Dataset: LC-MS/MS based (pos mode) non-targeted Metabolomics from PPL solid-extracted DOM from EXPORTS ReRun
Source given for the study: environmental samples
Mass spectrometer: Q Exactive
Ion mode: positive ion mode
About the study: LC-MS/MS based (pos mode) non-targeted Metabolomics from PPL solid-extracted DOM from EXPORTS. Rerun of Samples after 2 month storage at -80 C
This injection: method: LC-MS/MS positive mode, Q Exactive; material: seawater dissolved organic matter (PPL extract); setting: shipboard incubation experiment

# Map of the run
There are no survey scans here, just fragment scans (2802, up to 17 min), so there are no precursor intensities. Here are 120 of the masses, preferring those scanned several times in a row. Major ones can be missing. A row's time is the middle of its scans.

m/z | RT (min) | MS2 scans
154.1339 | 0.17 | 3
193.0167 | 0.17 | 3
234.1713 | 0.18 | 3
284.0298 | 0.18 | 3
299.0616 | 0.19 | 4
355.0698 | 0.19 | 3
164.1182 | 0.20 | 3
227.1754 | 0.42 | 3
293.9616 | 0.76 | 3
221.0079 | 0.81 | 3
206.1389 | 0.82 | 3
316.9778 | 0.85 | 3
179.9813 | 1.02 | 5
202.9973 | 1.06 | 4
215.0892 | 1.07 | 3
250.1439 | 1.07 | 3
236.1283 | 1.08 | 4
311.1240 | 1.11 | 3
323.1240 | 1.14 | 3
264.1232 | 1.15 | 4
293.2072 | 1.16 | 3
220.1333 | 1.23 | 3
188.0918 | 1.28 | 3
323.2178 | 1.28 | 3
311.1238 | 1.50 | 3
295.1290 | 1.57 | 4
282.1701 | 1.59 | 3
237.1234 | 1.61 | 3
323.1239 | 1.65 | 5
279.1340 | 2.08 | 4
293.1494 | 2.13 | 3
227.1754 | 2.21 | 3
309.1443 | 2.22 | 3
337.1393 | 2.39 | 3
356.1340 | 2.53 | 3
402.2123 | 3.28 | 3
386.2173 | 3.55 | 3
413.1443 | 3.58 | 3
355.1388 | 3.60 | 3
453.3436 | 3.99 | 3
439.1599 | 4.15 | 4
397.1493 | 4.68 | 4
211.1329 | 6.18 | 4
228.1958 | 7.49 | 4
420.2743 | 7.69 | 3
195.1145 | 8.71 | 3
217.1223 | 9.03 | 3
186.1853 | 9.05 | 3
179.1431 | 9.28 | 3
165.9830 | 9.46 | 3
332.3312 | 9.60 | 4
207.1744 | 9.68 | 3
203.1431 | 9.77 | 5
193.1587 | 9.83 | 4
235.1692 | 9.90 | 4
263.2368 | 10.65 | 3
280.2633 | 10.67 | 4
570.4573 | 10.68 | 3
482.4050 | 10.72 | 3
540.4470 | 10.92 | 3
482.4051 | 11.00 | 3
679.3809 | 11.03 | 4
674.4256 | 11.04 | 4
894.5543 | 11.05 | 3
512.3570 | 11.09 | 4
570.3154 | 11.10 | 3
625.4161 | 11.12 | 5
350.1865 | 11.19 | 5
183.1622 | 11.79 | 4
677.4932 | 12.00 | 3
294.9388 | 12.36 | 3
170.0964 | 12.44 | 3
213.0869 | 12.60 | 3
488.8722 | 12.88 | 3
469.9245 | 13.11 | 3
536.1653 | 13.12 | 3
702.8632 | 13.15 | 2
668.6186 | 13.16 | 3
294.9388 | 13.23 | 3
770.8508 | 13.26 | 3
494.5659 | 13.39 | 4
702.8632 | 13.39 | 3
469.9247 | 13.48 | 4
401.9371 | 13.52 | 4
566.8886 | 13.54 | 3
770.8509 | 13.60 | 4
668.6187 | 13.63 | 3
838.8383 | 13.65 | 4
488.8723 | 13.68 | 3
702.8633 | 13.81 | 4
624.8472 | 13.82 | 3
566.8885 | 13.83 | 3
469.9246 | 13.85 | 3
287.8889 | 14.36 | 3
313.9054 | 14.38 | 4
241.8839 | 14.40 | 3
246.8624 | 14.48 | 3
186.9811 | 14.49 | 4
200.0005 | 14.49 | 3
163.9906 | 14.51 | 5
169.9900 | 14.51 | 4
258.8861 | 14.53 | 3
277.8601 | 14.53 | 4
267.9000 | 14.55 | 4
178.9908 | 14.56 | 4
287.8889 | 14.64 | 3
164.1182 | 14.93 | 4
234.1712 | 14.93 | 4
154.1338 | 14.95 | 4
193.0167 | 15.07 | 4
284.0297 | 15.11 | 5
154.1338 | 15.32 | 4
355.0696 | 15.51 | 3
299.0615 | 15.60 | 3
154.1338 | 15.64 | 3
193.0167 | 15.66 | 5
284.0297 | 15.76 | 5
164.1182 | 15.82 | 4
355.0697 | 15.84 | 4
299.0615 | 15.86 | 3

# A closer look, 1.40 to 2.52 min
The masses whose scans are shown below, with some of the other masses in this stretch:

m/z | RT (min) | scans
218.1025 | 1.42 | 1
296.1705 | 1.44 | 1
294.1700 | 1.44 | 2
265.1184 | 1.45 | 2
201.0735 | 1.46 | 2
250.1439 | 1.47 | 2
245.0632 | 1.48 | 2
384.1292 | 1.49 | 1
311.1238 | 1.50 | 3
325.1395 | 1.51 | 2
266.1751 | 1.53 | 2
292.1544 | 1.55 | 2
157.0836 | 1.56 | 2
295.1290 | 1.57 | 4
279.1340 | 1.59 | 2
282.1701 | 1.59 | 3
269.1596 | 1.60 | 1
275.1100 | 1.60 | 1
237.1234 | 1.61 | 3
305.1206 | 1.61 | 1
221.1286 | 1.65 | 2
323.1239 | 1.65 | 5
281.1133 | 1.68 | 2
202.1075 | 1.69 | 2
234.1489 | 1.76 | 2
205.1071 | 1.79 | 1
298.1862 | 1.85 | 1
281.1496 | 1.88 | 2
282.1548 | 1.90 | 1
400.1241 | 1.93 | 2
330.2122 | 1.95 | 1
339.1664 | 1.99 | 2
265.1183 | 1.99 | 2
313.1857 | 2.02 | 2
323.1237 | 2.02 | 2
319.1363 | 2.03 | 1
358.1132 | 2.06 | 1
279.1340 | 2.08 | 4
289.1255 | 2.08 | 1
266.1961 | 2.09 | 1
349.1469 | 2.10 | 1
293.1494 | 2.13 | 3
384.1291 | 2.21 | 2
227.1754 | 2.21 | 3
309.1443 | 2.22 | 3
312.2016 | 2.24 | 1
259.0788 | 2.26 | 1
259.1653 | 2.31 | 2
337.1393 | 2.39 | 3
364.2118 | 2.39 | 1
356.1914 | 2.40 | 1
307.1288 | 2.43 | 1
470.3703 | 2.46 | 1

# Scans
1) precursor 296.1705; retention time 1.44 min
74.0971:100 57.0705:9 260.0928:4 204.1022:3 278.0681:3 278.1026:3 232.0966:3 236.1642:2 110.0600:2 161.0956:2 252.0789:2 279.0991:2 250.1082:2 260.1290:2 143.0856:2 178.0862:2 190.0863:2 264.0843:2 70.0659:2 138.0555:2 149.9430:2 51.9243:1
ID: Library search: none. Candidate ion formulas, none certain: C12H26NO7+ 0.44. Small ions: 74.0971 C4H12N+.

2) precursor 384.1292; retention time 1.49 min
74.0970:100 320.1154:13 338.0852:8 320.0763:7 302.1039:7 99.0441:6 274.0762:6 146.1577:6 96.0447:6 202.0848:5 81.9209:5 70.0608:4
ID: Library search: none. No confident formula. Small ions: 99.0441 C5H7O2+, 96.0447 C5H6NO+, 74.0970 C4H12N+.

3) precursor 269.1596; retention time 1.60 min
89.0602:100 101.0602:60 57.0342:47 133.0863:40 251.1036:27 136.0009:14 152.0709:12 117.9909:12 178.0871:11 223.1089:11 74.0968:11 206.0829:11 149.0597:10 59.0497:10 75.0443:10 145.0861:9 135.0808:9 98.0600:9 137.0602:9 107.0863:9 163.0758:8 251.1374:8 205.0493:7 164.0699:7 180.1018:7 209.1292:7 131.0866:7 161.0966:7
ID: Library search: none. No confident formula. Small ions: 152.0709 C8H10NO2+, 133.0863 C6H13O3+, 98.0600 C5H8NO+, 89.0602 C4H9O2+, 75.0443 C3H7O2+, 74.0968 C4H12N+, 59.0497 C3H7O+.

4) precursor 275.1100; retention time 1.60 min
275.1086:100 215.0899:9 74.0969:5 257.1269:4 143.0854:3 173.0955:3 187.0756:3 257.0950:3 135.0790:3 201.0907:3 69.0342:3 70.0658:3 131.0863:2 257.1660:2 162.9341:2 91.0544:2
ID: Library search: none. No confident formula. Neutral losses: C2H4O2 to 215.0899. Small ions: 143.0854 C11H11+, 91.0544 C7H7+, 74.0969 C4H12N+.

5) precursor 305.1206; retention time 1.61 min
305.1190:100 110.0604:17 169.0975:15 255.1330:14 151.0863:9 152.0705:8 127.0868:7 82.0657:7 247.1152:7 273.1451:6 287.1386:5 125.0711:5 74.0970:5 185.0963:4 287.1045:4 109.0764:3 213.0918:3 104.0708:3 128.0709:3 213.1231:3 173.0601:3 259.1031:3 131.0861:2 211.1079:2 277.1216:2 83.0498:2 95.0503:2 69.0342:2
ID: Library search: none. No confident formula. Small ions: 169.0975 C8H13N2O2+, 152.0705 C8H10NO2+, 131.0861 C10H11+, 128.0709 C6H10NO2+, 127.0868 C6H11N2O+, 125.0711 C6H9N2O+, 110.0604 C6H8NO+, 109.0764 C6H9N2+, 104.0708 C4H10NO2+, 83.0498 C5H7O+, 82.0657 C5H8N+, 74.0970 C4H12N+.

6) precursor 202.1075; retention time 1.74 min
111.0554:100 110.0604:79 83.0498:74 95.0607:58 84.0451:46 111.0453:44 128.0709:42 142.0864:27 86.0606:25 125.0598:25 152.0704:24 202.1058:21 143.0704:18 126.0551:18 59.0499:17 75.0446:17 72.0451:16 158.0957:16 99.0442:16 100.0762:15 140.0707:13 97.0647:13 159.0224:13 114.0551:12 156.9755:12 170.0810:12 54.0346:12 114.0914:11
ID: Ion formula C9H16NO4+; adduct and structure open. Confidence 1.00.
Fragment ions: 54.0346 = C3H4N+ (loss of C6H12O4); 59.0499 = C3H7O+ (loss of C6H9NO3); 72.0451 = C3H6NO+ (loss of C6H10O3); 75.0446 = C3H7O2+ (loss of C6H9NO2); 83.0498 = C5H7O+ (loss of C4H9NO3); 84.0451 = C4H6NO+ (loss of C5H10O3); 86.0606 = C4H8NO+ (loss of C5H8O3); 99.0442 = C5H7O2+ (loss of C4H9NO2); 100.0762 = C5H10NO+ (loss of C4H6O3); 110.0604 = C6H8NO+ (loss of C3H8O3); 114.0551 = C5H8NO2+ (loss of C4H8O2); 114.0914 = C6H12NO+ (loss of C3H4O3); 125.0598 = C7H9O2+ (loss of C2H7NO2); 126.0551 = C6H8NO2+ (loss of C3H8O2); 128.0709 = C6H10NO2+ (loss of C3H6O2); 140.0707 = C7H10NO2+ (loss of C2H6O2); 142.0864 = C7H12NO2+ (loss of C2H4O2); 143.0704 = C7H11O3+ (loss of C2H5NO); 152.0704 = C8H10NO2+; 170.0810 = C8H12NO3+ (loss of CH4O); 202.1058 = C9H16NO4+ (precursor)

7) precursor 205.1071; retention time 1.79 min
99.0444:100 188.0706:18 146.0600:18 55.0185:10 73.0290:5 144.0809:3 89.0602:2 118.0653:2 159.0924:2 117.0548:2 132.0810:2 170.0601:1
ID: Tentatively 2-[2-(2-hydroxyethoxy)ethoxy]ethyl prop-2-enoate, C=CC(=O)OCCOCCOCCO (C9H16O5, [M+H]+). Confidence 0.50.
Chance of each structure for C9H16O5 [M+H]+: 2-[2-(2-hydroxyethoxy)ethoxy]ethyl prop-2-enoate, C=CC(=O)OCCOCCOCCO: 0.50; something else: 0.50
Fragment ions: 55.0185 = C3H3O+ (loss of C6H14O4); 73.0290 = C3H5O2+ (loss of C6H12O3); 99.0444 = C5H7O2+ (loss of C4H10O3)

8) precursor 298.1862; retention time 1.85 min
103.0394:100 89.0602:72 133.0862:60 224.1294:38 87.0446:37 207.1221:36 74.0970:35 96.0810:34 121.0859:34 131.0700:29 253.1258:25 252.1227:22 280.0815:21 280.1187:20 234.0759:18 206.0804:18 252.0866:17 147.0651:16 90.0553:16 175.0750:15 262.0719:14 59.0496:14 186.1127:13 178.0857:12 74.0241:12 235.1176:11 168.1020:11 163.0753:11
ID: Best ion formula, uncertain: C12H28NO7+. Confidence 0.62.
Fragment ions: 59.0496 = C3H7O+; 74.0241 = C2H4NO2+; 74.0970 = C4H12N+; 87.0446 = C4H7O2+; 89.0602 = C4H9O2+; 90.0553 = C3H8NO2+; 96.0810 = C6H10N+; 103.0394 = C4H7O3+; 121.0859 = C5H13O3+ (loss of C7H15NO4); 131.0700 = C6H11O3+; 133.0862 = C6H13O3+ (loss of C6H15NO4); 147.0651 = C6H11O4+; 163.0753 = C10H11O2+; 168.1020 = C9H14NO2+; 186.1127 = C9H16NO3+; 235.1176 = C10H19O6+

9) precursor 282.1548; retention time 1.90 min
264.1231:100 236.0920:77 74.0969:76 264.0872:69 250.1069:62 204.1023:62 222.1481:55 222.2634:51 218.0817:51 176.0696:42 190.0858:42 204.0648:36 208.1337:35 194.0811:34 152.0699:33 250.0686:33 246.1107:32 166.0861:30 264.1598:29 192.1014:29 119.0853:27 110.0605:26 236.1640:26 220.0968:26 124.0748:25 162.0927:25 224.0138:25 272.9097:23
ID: Best ion formula, uncertain: C11H24NO7+. This spectrum alone may not be enough to confirm it.

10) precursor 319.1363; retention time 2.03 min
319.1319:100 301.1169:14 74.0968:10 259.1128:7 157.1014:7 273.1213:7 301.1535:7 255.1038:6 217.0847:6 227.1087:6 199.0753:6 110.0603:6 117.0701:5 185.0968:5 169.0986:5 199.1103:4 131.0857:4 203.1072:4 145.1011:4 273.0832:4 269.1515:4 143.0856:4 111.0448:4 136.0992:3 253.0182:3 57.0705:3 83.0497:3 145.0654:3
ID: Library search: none. No confident formula. Small ions: 157.1014 C12H13+, 145.1011 C11H13+, 143.0856 C11H11+, 131.0857 C10H11+, 117.0701 C9H9+, 110.0603 C6H8NO+, 83.0497 C5H7O+, 74.0968 C4H12N+.

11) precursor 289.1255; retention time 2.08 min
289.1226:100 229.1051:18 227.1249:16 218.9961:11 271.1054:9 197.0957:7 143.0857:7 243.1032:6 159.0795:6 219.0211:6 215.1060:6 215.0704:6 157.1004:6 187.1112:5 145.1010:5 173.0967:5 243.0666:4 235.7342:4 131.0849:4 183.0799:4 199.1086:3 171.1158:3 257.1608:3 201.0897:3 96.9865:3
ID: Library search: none. No confident formula. Neutral losses: C2H4O2 to 229.1051. Small ions: 145.1010 C11H13+, 143.0857 C11H11+.

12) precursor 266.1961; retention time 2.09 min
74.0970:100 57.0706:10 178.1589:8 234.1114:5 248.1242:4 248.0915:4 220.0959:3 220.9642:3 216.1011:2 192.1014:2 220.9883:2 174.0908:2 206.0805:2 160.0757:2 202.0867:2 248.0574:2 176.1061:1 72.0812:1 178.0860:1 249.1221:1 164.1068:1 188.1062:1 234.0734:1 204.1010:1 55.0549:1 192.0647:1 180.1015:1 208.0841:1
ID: Best ion formula, uncertain: C12H28NO5+. This spectrum alone may not be enough to confirm it. Confidence 0.82.
Fragment ions: 57.0706 = C4H9+

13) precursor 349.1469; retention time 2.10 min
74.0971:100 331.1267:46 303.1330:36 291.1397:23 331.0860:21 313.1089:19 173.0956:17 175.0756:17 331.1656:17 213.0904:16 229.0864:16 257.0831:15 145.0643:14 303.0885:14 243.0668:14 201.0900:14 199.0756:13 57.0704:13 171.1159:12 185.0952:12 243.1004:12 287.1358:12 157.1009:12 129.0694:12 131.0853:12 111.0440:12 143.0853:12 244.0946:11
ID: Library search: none. No confident formula. Small ions: 111.0440 C6H7O2+, 74.0971 C4H12N+, 57.0704 C4H9+.

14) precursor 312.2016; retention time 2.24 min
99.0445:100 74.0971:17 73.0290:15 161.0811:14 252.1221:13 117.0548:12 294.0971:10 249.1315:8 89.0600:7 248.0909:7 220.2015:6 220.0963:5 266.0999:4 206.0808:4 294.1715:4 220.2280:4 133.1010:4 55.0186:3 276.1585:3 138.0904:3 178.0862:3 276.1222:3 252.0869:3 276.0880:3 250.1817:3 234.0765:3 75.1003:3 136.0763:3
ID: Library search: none. Candidate ion formulas, none certain: C13H30NO7+ 0.54. Assuming C13H30NO7+: fragments: 161.0811 C7H13O4+, 117.0548 C5H9O3+, 99.0445 C5H7O2+, 89.0600 C4H9O2+, 73.0290 C3H5O2+.

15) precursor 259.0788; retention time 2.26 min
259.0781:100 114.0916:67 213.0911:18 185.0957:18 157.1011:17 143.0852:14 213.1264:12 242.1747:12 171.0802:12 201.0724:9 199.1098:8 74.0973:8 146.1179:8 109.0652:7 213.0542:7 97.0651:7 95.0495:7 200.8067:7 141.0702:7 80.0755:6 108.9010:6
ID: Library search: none. No confident formula. Small ions: 157.1011 C12H13+, 141.0702 C11H9+, 109.0652 C7H9O+, 97.0651 C6H9O+, 95.0495 C6H7O+.

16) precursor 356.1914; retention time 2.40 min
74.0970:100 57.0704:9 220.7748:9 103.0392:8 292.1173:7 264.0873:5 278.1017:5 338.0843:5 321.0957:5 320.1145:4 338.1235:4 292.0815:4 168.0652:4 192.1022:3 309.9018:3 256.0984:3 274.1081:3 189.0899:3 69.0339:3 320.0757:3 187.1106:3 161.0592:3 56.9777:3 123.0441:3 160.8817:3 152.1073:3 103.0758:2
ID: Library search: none. Candidate ion formulas, none certain: C14H30NO9+ 0.32. Small ions: 103.0392 C4H7O3+, 74.0970 C4H12N+, 57.0704 C4H9+.

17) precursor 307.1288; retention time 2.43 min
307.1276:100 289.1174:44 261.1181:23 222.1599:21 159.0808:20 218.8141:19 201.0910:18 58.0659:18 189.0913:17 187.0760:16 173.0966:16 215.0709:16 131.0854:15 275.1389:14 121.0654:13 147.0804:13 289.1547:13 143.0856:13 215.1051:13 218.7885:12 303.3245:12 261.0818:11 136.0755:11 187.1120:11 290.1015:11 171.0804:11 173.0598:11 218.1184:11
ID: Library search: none. No confident formula. Small ions: 171.0804 C12H11O+, 147.0804 C10H11O+, 143.0856 C11H11+, 136.0755 C8H10NO+, 131.0854 C10H11+, 121.0654 C8H9O+.

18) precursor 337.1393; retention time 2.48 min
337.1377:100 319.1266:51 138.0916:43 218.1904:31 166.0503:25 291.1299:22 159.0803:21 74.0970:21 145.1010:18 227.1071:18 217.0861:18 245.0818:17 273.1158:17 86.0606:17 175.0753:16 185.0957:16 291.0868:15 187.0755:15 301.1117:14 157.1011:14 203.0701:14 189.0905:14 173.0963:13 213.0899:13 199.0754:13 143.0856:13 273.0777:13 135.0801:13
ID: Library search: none. No confident formula. Small ions: 159.0803 C11H11O+, 157.1011 C12H13+, 145.1010 C11H13+, 143.0856 C11H11+, 138.0916 C8H12NO+, 86.0606 C4H8NO+, 74.0970 C4H12N+.

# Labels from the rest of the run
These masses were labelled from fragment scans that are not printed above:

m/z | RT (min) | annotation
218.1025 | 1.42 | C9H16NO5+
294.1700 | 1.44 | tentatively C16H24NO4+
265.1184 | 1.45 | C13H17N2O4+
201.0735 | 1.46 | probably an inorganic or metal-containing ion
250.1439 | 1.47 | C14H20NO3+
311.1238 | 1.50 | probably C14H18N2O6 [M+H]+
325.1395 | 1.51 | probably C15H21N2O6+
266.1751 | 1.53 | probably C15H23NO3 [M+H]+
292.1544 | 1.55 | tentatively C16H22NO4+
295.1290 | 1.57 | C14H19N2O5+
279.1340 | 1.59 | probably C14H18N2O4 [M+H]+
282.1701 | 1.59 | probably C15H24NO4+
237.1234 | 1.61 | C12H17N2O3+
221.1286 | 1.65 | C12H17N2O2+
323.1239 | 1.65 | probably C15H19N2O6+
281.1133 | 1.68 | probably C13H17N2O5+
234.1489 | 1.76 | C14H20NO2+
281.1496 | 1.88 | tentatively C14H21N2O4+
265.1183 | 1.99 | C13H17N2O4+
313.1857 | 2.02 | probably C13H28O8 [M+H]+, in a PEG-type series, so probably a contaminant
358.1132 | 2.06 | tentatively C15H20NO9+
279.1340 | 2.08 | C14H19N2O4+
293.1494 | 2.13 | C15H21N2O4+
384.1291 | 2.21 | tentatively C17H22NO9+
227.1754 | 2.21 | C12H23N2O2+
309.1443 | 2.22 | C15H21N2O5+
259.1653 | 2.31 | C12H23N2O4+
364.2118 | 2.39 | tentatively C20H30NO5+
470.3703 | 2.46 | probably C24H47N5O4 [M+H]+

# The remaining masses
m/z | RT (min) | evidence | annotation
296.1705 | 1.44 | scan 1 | no label
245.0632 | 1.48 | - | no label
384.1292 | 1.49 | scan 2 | no label
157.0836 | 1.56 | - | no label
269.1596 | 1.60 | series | likely a PEG-type polymer or detergent, one of a series 44.026 Da apart in neutral mass
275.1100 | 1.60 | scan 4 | no label
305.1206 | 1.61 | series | likely a PEG-type polymer or detergent, one of a series 44.026 Da apart in neutral mass
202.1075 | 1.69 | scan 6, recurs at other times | C9H16NO4+ (perhaps background, or a peak's tail)
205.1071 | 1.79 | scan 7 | tentatively 2-[2-(2-hydroxyethoxy)ethoxy]ethyl prop-2-enoate, C9H16O5 [M+H]+, usually a lab contaminant
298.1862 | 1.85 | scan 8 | tentatively C12H28NO7+
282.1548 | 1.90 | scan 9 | tentatively C11H24NO7+
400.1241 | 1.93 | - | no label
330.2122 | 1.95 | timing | probably [M+NH4]+ of the molecule that gives 313.1857 (C13H28O8), in a PEG-type series, so probably a contaminant
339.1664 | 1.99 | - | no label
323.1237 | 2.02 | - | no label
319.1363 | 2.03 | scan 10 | no label
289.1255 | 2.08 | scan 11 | no label
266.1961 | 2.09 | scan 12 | tentatively C12H28NO5+
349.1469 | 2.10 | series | likely a PEG-type polymer or detergent, one of a series 44.026 Da apart in neutral mass
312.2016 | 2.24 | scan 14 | no label
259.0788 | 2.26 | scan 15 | no label
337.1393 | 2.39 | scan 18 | no label
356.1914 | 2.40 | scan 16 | no label
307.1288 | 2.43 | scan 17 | no label

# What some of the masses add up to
- At 2.02 min, 2 masses probably come from one molecule, C13H28O8, in a PEG-type series, so probably a contaminant: 313.1857 [M+H]+ and 330.2122 [M+NH4]+.